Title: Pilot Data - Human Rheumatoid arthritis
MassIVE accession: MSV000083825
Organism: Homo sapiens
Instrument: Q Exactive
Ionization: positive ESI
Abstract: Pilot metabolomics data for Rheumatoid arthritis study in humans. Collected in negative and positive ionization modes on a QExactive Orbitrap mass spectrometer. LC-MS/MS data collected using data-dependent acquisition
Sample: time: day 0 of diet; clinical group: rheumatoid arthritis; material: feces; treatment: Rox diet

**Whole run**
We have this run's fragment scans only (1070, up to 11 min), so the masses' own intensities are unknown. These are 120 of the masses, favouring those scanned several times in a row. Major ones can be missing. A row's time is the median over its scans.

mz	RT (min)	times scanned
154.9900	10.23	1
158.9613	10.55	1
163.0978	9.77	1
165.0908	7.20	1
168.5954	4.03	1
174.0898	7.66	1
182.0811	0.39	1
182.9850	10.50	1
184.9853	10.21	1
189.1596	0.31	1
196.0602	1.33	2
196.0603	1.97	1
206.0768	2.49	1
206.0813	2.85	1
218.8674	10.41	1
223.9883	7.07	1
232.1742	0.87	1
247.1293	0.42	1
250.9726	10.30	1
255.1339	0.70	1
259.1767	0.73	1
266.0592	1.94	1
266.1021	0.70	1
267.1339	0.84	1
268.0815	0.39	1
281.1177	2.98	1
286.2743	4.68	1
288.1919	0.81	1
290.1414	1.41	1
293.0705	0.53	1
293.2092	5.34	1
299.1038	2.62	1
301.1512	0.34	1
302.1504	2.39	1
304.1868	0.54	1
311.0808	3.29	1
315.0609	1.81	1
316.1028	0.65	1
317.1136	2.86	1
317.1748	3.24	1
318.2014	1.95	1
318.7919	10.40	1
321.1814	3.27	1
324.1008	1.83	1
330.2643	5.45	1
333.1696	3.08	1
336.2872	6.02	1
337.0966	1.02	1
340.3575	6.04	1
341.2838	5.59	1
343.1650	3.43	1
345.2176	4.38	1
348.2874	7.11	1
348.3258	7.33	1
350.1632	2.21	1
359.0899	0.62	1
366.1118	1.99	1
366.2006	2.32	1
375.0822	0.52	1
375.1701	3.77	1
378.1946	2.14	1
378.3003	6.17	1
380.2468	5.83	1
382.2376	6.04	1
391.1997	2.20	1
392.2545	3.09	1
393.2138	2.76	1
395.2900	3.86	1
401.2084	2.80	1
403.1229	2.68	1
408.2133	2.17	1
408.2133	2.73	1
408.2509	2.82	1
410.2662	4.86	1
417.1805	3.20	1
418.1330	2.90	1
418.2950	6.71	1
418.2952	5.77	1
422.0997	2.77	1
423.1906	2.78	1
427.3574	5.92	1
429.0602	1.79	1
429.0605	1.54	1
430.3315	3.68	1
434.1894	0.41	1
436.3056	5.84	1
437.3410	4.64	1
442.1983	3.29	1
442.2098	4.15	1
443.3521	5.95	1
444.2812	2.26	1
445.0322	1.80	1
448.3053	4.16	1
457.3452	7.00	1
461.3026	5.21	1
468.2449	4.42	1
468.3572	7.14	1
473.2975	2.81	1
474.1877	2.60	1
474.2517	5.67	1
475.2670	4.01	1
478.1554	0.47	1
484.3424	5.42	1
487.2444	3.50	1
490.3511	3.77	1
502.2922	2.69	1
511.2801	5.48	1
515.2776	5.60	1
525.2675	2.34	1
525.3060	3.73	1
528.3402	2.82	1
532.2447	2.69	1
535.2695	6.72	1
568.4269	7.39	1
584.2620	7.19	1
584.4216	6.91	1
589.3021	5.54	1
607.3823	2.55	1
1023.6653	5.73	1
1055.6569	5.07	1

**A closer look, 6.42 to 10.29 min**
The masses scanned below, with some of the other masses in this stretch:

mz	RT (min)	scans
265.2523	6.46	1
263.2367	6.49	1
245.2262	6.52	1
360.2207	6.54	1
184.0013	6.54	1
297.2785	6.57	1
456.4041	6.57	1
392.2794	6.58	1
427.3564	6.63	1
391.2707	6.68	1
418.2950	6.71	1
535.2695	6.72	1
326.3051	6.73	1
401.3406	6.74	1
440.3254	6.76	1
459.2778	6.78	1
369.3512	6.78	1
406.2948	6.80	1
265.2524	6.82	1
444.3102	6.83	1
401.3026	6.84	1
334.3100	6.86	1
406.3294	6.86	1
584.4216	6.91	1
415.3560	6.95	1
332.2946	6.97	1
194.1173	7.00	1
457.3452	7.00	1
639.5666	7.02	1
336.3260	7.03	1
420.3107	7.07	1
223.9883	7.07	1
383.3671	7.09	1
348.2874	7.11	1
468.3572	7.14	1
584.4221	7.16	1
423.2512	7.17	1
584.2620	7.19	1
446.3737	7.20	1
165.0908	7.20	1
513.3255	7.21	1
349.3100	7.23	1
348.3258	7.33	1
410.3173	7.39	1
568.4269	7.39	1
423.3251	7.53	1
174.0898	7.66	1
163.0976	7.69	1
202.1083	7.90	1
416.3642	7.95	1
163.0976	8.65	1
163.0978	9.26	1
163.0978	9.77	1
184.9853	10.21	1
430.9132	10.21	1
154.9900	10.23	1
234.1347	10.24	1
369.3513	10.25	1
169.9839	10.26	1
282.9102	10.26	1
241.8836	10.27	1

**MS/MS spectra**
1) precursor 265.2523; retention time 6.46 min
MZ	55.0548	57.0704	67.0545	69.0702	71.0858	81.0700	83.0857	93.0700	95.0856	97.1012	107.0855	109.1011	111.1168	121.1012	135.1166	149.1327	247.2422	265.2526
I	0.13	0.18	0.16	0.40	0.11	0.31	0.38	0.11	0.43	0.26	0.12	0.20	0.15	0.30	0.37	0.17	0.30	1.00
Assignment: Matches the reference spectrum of FA 18:1: C18H34O2, ion [M+H-H2O]+.
Annotated peaks: m/z 55.0548 C4H7+; m/z 57.0704 C4H9+; m/z 67.0545 C5H7+ loss of C13H26O; m/z 69.0702 C5H9+ loss of C13H24O; m/z 71.0858 C5H11+ loss of C13H22O; m/z 81.0700 C6H9+ loss of C12H24O; m/z 83.0857 C6H11+ loss of C12H22O; m/z 93.0700 C7H9+ loss of C11H24O; m/z 95.0856 C7H11+ loss of C11H22O; m/z 97.1012 C7H13+ loss of C11H20O; m/z 107.0855 C8H11+ loss of C10H22O; m/z 109.1011 C8H13+ loss of C10H20O; m/z 111.1168 C8H15+ loss of C10H18O; m/z 121.1012 C9H13+ loss of C9H20O; m/z 135.1166 C10H15+ loss of C8H18O; m/z 149.1327 C11H17+ loss of C7H16O; m/z 247.2422 C18H31+ loss of H2O; m/z 265.2526 C18H33O+ precursor

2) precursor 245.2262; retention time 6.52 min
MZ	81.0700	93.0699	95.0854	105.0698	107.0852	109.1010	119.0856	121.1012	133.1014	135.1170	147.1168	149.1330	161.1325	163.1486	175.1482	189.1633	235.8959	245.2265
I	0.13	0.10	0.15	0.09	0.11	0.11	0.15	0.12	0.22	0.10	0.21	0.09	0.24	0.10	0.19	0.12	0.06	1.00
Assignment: The ion is C18H29+. Possibly formed in the source.
Annotated peaks: m/z 81.0700 C6H9+ loss of C12H20; m/z 93.0699 C7H9+ loss of C11H20; m/z 95.0854 C7H11+ loss of C11H18; m/z 105.0698 C8H9+ loss of C10H20; m/z 107.0852 C8H11+ loss of C10H18; m/z 109.1010 C8H13+ loss of C10H16; m/z 119.0856 C9H11+ loss of C9H18; m/z 121.1012 C9H13+ loss of C9H16; m/z 133.1014 C10H13+ loss of C8H16; m/z 135.1170 C10H15+ loss of C8H14; m/z 147.1168 C11H15+ loss of C7H14; m/z 149.1330 C11H17+ loss of C7H12; m/z 161.1325 C12H17+ loss of C6H12; m/z 163.1486 C12H19+ loss of C6H10; m/z 175.1482 C13H19+ loss of C5H10; m/z 189.1633 C14H21+ loss of C4H8; m/z 245.2265 C18H29+ precursor

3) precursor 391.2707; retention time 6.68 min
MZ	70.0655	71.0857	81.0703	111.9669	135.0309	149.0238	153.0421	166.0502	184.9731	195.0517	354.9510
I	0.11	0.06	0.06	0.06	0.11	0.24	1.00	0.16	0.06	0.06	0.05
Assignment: Low-mass fragments fit 81.0703 C6H9+, 71.0857 C5H11+, 70.0655 C4H8N+. Ranked ion formulas (unconfirmed): C21H35N4O3+ 0.42. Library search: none.

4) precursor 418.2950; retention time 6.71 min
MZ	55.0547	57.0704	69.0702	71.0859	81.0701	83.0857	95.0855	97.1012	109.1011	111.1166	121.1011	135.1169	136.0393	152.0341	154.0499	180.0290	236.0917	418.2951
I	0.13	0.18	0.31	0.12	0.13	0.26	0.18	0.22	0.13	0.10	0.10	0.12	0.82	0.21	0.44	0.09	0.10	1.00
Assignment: The ion is C25H40NO4+.
Annotated peaks: m/z 55.0547 C4H7+; m/z 57.0704 C4H9+; m/z 69.0702 C5H9+; m/z 71.0859 C5H11+; m/z 81.0701 C6H9+; m/z 83.0857 C6H11+; m/z 95.0855 C7H11+; m/z 97.1012 C7H13+; m/z 109.1011 C8H13+; m/z 111.1166 C8H15+; m/z 121.1011 C9H13+; m/z 135.1169 C10H15+; m/z 136.0393 C7H6NO2+; m/z 152.0341 C7H6NO3+; m/z 154.0499 C7H8NO3+; m/z 180.0290 C8H6NO4+; m/z 236.0917 C12H14NO4+ loss of C13H26; m/z 418.2951 C25H40NO4+ precursor

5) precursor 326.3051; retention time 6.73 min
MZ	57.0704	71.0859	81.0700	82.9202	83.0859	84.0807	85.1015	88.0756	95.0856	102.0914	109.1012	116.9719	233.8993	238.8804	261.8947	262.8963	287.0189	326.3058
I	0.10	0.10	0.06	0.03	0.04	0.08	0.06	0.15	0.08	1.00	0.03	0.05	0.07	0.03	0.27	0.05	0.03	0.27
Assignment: The ion is C20H40NO2+.
Annotated peaks: m/z 57.0704 C4H9+; m/z 71.0859 C5H11+; m/z 81.0700 C6H9+; m/z 84.0807 C5H10N+; m/z 85.1015 C6H13+; m/z 88.0756 C4H10NO+; m/z 95.0856 C7H11+; m/z 102.0914 C5H12NO+; m/z 326.3058 C20H40NO2+ precursor

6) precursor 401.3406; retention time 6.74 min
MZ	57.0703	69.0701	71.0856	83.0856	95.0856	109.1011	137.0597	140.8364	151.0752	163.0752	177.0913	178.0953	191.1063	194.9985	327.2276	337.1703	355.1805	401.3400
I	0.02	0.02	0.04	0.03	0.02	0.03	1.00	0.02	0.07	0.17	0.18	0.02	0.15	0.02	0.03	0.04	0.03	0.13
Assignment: The ion is C27H45O2+.
Annotated peaks: m/z 137.0597 C8H9O2+; m/z 151.0752 C9H11O2+; m/z 163.0752 C10H11O2+; m/z 177.0913 C11H13O2+; m/z 191.1063 C12H15O2+; m/z 401.3400 C27H45O2+ precursor

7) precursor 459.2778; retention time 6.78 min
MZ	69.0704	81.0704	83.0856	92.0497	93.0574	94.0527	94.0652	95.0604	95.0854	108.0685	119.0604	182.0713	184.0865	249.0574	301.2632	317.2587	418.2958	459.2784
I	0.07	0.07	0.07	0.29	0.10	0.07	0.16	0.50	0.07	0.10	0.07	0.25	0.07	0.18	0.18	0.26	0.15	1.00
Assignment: Low-mass fragments fit 119.0604 C7H7N2+, 95.0854 C7H11+, 95.0604 C5H7N2+, 94.0652 C6H8N+, 92.0497 C6H6N+, 83.0856 C6H11+, 81.0704 C6H9+, 69.0704 C5H9+. Formula: undetermined. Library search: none.

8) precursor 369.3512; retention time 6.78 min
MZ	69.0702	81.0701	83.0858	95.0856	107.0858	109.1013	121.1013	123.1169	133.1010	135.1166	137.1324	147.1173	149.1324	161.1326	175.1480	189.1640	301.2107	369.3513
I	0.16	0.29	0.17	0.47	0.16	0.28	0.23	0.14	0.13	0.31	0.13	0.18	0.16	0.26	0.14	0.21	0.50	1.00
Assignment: The ion is C27H45+.
Annotated peaks: m/z 69.0702 C5H9+; m/z 81.0701 C6H9+; m/z 83.0858 C6H11+; m/z 95.0856 C7H11+; m/z 107.0858 C8H11+; m/z 109.1013 C8H13+; m/z 121.1013 C9H13+; m/z 123.1169 C9H15+; m/z 133.1010 C10H13+; m/z 135.1166 C10H15+; m/z 137.1324 C10H17+; m/z 147.1173 C11H15+; m/z 149.1324 C11H17+; m/z 161.1326 C12H17+; m/z 175.1480 C13H19+ loss of C14H26; m/z 189.1640 C14H21+ loss of C13H24; m/z 369.3513 C27H45+ precursor

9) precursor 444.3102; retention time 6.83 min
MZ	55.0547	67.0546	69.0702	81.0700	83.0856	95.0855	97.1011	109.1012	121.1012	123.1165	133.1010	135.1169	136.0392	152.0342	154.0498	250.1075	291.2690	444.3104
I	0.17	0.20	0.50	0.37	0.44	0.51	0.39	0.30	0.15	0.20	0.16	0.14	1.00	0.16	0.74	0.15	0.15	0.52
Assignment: The ion is C27H42NO4+.
Annotated peaks: m/z 55.0547 C4H7+; m/z 67.0546 C5H7+; m/z 69.0702 C5H9+; m/z 81.0700 C6H9+; m/z 83.0856 C6H11+; m/z 95.0855 C7H11+; m/z 97.1011 C7H13+; m/z 109.1012 C8H13+; m/z 121.1012 C9H13+; m/z 123.1165 C9H15+; m/z 133.1010 C10H13+; m/z 135.1169 C10H15+; m/z 136.0392 C7H6NO2+; m/z 152.0342 C7H6NO3+; m/z 154.0498 C7H8NO3+; m/z 250.1075 C13H16NO4+ loss of C14H26; m/z 291.2690 C20H35O+ loss of C7H7NO3; m/z 444.3104 C27H42NO4+ precursor

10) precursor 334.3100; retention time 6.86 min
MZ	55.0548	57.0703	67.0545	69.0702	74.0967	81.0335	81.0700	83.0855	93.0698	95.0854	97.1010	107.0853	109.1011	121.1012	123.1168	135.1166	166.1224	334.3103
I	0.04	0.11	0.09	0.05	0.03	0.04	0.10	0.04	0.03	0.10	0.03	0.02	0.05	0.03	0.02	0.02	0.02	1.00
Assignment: The ion is C22H40NO+.
Annotated peaks: m/z 55.0548 C4H7+; m/z 57.0703 C4H9+; m/z 67.0545 C5H7+; m/z 69.0702 C5H9+; m/z 74.0967 C4H12N+; m/z 81.0335 C5H5O+; m/z 81.0700 C6H9+; m/z 83.0855 C6H11+; m/z 93.0698 C7H9+; m/z 95.0854 C7H11+; m/z 97.1010 C7H13+; m/z 107.0853 C8H11+; m/z 109.1011 C8H13+; m/z 121.1012 C9H13+; m/z 123.1168 C9H15+; m/z 135.1166 C10H15+ loss of C12H25NO; m/z 166.1224 C10H16NO+ loss of C12H24; m/z 334.3103 C22H40NO+ precursor

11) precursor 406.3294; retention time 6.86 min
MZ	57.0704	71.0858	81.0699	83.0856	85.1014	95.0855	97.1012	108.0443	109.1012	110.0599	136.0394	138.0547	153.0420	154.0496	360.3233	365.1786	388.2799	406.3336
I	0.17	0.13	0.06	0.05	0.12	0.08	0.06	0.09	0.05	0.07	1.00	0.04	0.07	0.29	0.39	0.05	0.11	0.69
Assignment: Losses from the precursor: CH2O2 to 360.3233. Low-mass fragments fit 154.0496 C7H8NO3+, 110.0599 C6H8NO+, 109.1012 C8H13+, 108.0443 C6H6NO+, 97.1012 C7H13+, 95.0855 C7H11+, 85.1014 C6H13+, 81.0699 C6H9+, 71.0858 C5H11+, 57.0704 C4H9+. Formula: undetermined. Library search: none.

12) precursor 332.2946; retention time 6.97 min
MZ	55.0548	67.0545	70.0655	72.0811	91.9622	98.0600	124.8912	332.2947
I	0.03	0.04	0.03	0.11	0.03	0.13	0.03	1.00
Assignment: C22H38NO+; most likely C22H37NO as [M+H]+. No structure assigned.
Annotated peaks: m/z 55.0548 C4H7+; m/z 67.0545 C5H7+; m/z 70.0655 C4H8N+; m/z 72.0811 C4H10N+; m/z 98.0600 C5H8NO+; m/z 332.2947 C22H38NO+ precursor

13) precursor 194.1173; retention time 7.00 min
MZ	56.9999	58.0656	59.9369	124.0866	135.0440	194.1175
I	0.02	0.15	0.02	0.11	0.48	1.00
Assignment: C11H16NO2+; most likely C11H15NO2 as [M+H]+. No structure assigned.
Annotated peaks: m/z 58.0656 C3H8N+ loss of C8H8O2; m/z 135.0440 C8H7O2+ loss of C3H9N; m/z 194.1175 C11H16NO2+ precursor
Chance of each structure for C11H15NO2 [M+H]+: 1,3-Benzodioxolylbutanamine, CCC(N)Cc1ccc2c(c1)OCO2: 22%; 3-[[ethyl(methyl)amino]methyl]benzoic acid, CCN(C)Cc1cccc(C(=O)O)c1: 4%; CNC(C)Cc1cccc(C(=O)O)c1 (in silico): 3%; other: 71%

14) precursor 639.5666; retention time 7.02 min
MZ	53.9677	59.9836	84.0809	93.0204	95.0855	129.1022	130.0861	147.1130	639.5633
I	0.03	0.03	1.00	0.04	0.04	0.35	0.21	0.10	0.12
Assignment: The ion is C38H75N2O5+.
Annotated peaks: m/z 84.0809 C5H10N+; m/z 95.0855 C7H11+; m/z 129.1022 C6H13N2O+; m/z 130.0861 C6H12NO2+; m/z 147.1130 C6H15N2O2+; m/z 639.5633 C38H75N2O5+ precursor

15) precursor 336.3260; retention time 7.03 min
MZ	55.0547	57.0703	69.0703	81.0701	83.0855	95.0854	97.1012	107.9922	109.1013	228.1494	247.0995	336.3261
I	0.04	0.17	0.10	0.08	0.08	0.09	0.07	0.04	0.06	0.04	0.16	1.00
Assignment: The ion is C22H42NO+.
Annotated peaks: m/z 55.0547 C4H7+; m/z 57.0703 C4H9+; m/z 69.0703 C5H9+; m/z 81.0701 C6H9+; m/z 83.0855 C6H11+; m/z 95.0854 C7H11+; m/z 97.1012 C7H13+; m/z 109.1013 C8H13+; m/z 336.3261 C22H42NO+ precursor

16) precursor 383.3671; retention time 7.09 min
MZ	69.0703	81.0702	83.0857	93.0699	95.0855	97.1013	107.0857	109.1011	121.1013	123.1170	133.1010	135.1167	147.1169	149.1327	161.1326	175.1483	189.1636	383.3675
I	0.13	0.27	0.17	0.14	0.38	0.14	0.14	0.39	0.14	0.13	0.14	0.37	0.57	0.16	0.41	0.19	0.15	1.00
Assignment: The ion is C28H47+. Class: Steroids and steroid derivatives.
Annotated peaks: m/z 69.0703 C5H9+; m/z 81.0702 C6H9+; m/z 83.0857 C6H11+; m/z 93.0699 C7H9+; m/z 95.0855 C7H11+; m/z 97.1013 C7H13+; m/z 107.0857 C8H11+; m/z 109.1011 C8H13+; m/z 121.1013 C9H13+; m/z 123.1170 C9H15+; m/z 133.1010 C10H13+; m/z 135.1167 C10H15+; m/z 147.1169 C11H15+; m/z 149.1327 C11H17+; m/z 161.1326 C12H17+; m/z 175.1483 C13H19+; m/z 189.1636 C14H21+ loss of C14H26; m/z 383.3675 C28H47+ precursor

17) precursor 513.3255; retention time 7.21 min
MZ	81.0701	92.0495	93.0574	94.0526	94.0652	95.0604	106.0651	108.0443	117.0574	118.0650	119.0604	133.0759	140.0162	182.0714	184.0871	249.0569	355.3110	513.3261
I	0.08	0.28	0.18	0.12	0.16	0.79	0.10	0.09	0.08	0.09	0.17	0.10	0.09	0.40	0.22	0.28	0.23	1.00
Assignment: Low-mass fragments fit 133.0759 C8H9N2+, 119.0604 C7H7N2+, 118.0650 C8H8N+, 108.0443 C6H6NO+, 106.0651 C7H8N+, 95.0604 C5H7N2+, 94.0652 C6H8N+, 92.0495 C6H6N+, 81.0701 C6H9+. Ranked ion formulas (unconfirmed): C29H45N4O2S+ 0.17. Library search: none.

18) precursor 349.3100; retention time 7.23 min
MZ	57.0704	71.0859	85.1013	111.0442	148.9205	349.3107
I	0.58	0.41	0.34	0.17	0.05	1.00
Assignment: The ion is C23H41O2+.
Annotated peaks: m/z 57.0704 C4H9+; m/z 71.0859 C5H11+; m/z 85.1013 C6H13+; m/z 111.0442 C6H7O2+; m/z 349.3107 C23H41O2+ precursor

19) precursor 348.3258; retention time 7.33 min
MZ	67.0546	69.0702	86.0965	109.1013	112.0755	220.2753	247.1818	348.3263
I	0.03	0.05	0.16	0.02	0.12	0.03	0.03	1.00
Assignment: The ion is C23H42NO+. Class: Piperidines.
Annotated peaks: m/z 67.0546 C5H7+; m/z 69.0702 C5H9+; m/z 86.0965 C5H12N+; m/z 109.1013 C8H13+; m/z 112.0755 C6H10NO+; m/z 348.3263 C23H42NO+ precursor

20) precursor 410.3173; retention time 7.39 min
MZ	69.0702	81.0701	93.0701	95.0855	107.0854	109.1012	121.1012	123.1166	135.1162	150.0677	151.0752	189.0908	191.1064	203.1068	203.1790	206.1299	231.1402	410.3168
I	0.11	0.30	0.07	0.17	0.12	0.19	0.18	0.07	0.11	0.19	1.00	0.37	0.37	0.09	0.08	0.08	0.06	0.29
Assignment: Formula only (level 4): ion C28H42O2+; adduct uncertain.
Annotated peaks: m/z 69.0702 C5H9+; m/z 81.0701 C6H9+; m/z 93.0701 C7H9+; m/z 95.0855 C7H11+; m/z 107.0854 C8H11+; m/z 109.1012 C8H13+; m/z 121.1012 C9H13+; m/z 123.1166 C9H15+; m/z 135.1162 C10H15+; m/z 150.0677 C9H10O2+•; m/z 151.0752 C9H11O2+; m/z 189.0908 C12H13O2+; m/z 191.1064 C12H15O2+; m/z 203.1068 C13H15O2+; m/z 203.1790 C15H23+; m/z 410.3168 C28H42O2+ precursor

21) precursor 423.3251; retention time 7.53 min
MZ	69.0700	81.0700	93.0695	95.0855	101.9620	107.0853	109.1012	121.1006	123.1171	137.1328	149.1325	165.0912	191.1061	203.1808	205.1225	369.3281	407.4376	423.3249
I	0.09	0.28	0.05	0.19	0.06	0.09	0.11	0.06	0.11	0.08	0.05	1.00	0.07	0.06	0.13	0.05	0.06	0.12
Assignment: The ion is C29H43O2+.
Annotated peaks: m/z 69.0700 C5H9+; m/z 81.0700 C6H9+; m/z 93.0695 C7H9+; m/z 95.0855 C7H11+; m/z 107.0853 C8H11+; m/z 109.1012 C8H13+; m/z 121.1006 C9H13+; m/z 123.1171 C9H15+; m/z 137.1328 C10H17+; m/z 149.1325 C11H17+; m/z 165.0912 C10H13O2+; m/z 191.1061 C12H15O2+; m/z 205.1225 C13H17O2+; m/z 423.3249 C29H43O2+ precursor
Chance of each structure: CC(C)=CCCC(C)=CC=CC(C)=CCCC1(C)CCc2c(C)c(O)c(C)c(C)c2O1 as [M+H]+: 22%; Vatiquinone, CC(C)=CCCC(C)=CCCC(C)=CCCC(C)(O)CCC1=C(C)C(=O)C(C)=C(C)C1=O as [M+H-H2O]+: 21%; other: 57%

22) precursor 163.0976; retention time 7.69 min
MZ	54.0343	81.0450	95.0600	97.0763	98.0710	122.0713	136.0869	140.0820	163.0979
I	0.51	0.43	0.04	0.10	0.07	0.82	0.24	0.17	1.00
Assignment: The ion is C8H11N4+.
Annotated peaks: m/z 54.0343 C3H4N+ loss of C5H7N3; m/z 81.0450 C4H5N2+ loss of C4H6N2; m/z 95.0600 C5H7N2+ loss of C3H4N2; m/z 97.0763 C5H9N2+ loss of C3H2N2; m/z 98.0710 C4H8N3+ loss of C4H3N; m/z 122.0713 C6H8N3+ loss of C2H3N; m/z 136.0869 C7H10N3+ loss of HCN; m/z 163.0979 C8H11N4+ precursor

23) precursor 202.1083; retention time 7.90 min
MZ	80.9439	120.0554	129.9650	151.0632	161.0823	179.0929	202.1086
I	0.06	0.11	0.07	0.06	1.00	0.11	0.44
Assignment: The ion is C10H12N5+.
Annotated peaks: m/z 120.0554 C6H6N3+ loss of C4H6N2; m/z 161.0823 C8H9N4+ loss of C2H3N; m/z 202.1086 C10H12N5+ precursor

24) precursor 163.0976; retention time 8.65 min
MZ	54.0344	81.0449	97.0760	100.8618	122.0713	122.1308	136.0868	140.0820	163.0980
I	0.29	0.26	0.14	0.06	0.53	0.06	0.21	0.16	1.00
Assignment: The ion is C8H11N4+.
Annotated peaks: m/z 54.0344 C3H4N+ loss of C5H7N3; m/z 81.0449 C4H5N2+ loss of C4H6N2; m/z 97.0760 C5H9N2+ loss of C3H2N2; m/z 122.0713 C6H8N3+ loss of C2H3N; m/z 136.0868 C7H10N3+ loss of HCN; m/z 163.0980 C8H11N4+ precursor

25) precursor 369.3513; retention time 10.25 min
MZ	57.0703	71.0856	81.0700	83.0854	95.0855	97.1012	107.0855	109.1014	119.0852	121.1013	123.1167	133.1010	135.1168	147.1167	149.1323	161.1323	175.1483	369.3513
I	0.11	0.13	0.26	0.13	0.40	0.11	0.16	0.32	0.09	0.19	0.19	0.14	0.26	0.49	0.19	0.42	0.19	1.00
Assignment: Precursor ion composition C27H45+; no structure assigned.
Annotated peaks: m/z 57.0703 C4H9+; m/z 71.0856 C5H11+; m/z 81.0700 C6H9+; m/z 83.0854 C6H11+; m/z 95.0855 C7H11+; m/z 97.1012 C7H13+; m/z 107.0855 C8H11+; m/z 109.1014 C8H13+; m/z 119.0852 C9H11+; m/z 121.1013 C9H13+; m/z 123.1167 C9H15+; m/z 133.1010 C10H13+; m/z 135.1168 C10H15+; m/z 147.1167 C11H15+; m/z 149.1323 C11H17+; m/z 161.1323 C12H17+; m/z 175.1483 C13H19+ loss of C14H26; m/z 369.3513 C27H45+ precursor

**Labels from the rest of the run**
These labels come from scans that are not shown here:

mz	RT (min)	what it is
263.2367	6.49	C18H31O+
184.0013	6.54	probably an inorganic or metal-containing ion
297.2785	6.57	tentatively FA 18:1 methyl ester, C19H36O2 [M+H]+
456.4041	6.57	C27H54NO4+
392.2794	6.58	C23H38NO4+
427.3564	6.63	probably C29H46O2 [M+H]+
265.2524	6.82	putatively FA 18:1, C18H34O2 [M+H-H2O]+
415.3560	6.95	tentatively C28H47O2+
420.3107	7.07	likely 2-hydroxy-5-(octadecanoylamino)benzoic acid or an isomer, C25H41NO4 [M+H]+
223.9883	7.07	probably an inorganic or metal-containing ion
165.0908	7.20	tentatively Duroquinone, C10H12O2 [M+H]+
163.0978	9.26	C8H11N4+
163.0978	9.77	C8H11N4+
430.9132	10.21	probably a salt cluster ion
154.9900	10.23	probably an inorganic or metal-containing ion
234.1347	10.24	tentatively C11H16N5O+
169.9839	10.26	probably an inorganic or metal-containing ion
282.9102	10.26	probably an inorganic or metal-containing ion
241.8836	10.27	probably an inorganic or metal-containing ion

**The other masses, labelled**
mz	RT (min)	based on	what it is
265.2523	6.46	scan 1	putatively FA 18:1, C18H34O2 [M+H-H2O]+
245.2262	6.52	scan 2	C18H29+
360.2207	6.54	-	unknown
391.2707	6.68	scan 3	unknown
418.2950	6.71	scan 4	C25H40NO4+
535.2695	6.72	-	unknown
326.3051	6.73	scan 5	C20H40NO2+
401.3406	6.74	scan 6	C27H45O2+
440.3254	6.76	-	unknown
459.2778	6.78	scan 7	unknown
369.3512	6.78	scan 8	C27H45+
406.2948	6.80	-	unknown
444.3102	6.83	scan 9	C27H42NO4+
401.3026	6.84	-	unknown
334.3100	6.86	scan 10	C22H40NO+
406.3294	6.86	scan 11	unknown
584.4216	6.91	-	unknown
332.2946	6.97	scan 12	probably C22H37NO [M+H]+
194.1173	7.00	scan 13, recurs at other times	probably C11H15NO2 [M+H]+ (perhaps background, or a peak's tail)
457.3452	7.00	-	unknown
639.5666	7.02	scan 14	C38H75N2O5+
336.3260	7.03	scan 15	C22H42NO+
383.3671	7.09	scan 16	C28H47+
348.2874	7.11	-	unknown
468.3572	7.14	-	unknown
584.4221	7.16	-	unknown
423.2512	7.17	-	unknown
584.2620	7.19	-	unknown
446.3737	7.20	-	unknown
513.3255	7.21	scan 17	unknown
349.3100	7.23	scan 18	C23H41O2+
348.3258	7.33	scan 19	C23H42NO+
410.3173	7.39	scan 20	C28H42O2+
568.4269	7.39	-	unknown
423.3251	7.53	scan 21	C29H43O2+
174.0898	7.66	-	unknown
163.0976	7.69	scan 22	C8H11N4+
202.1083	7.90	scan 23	C10H12N5+
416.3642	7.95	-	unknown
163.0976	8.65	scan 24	C8H11N4+
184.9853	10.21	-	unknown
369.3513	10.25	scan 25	C27H45+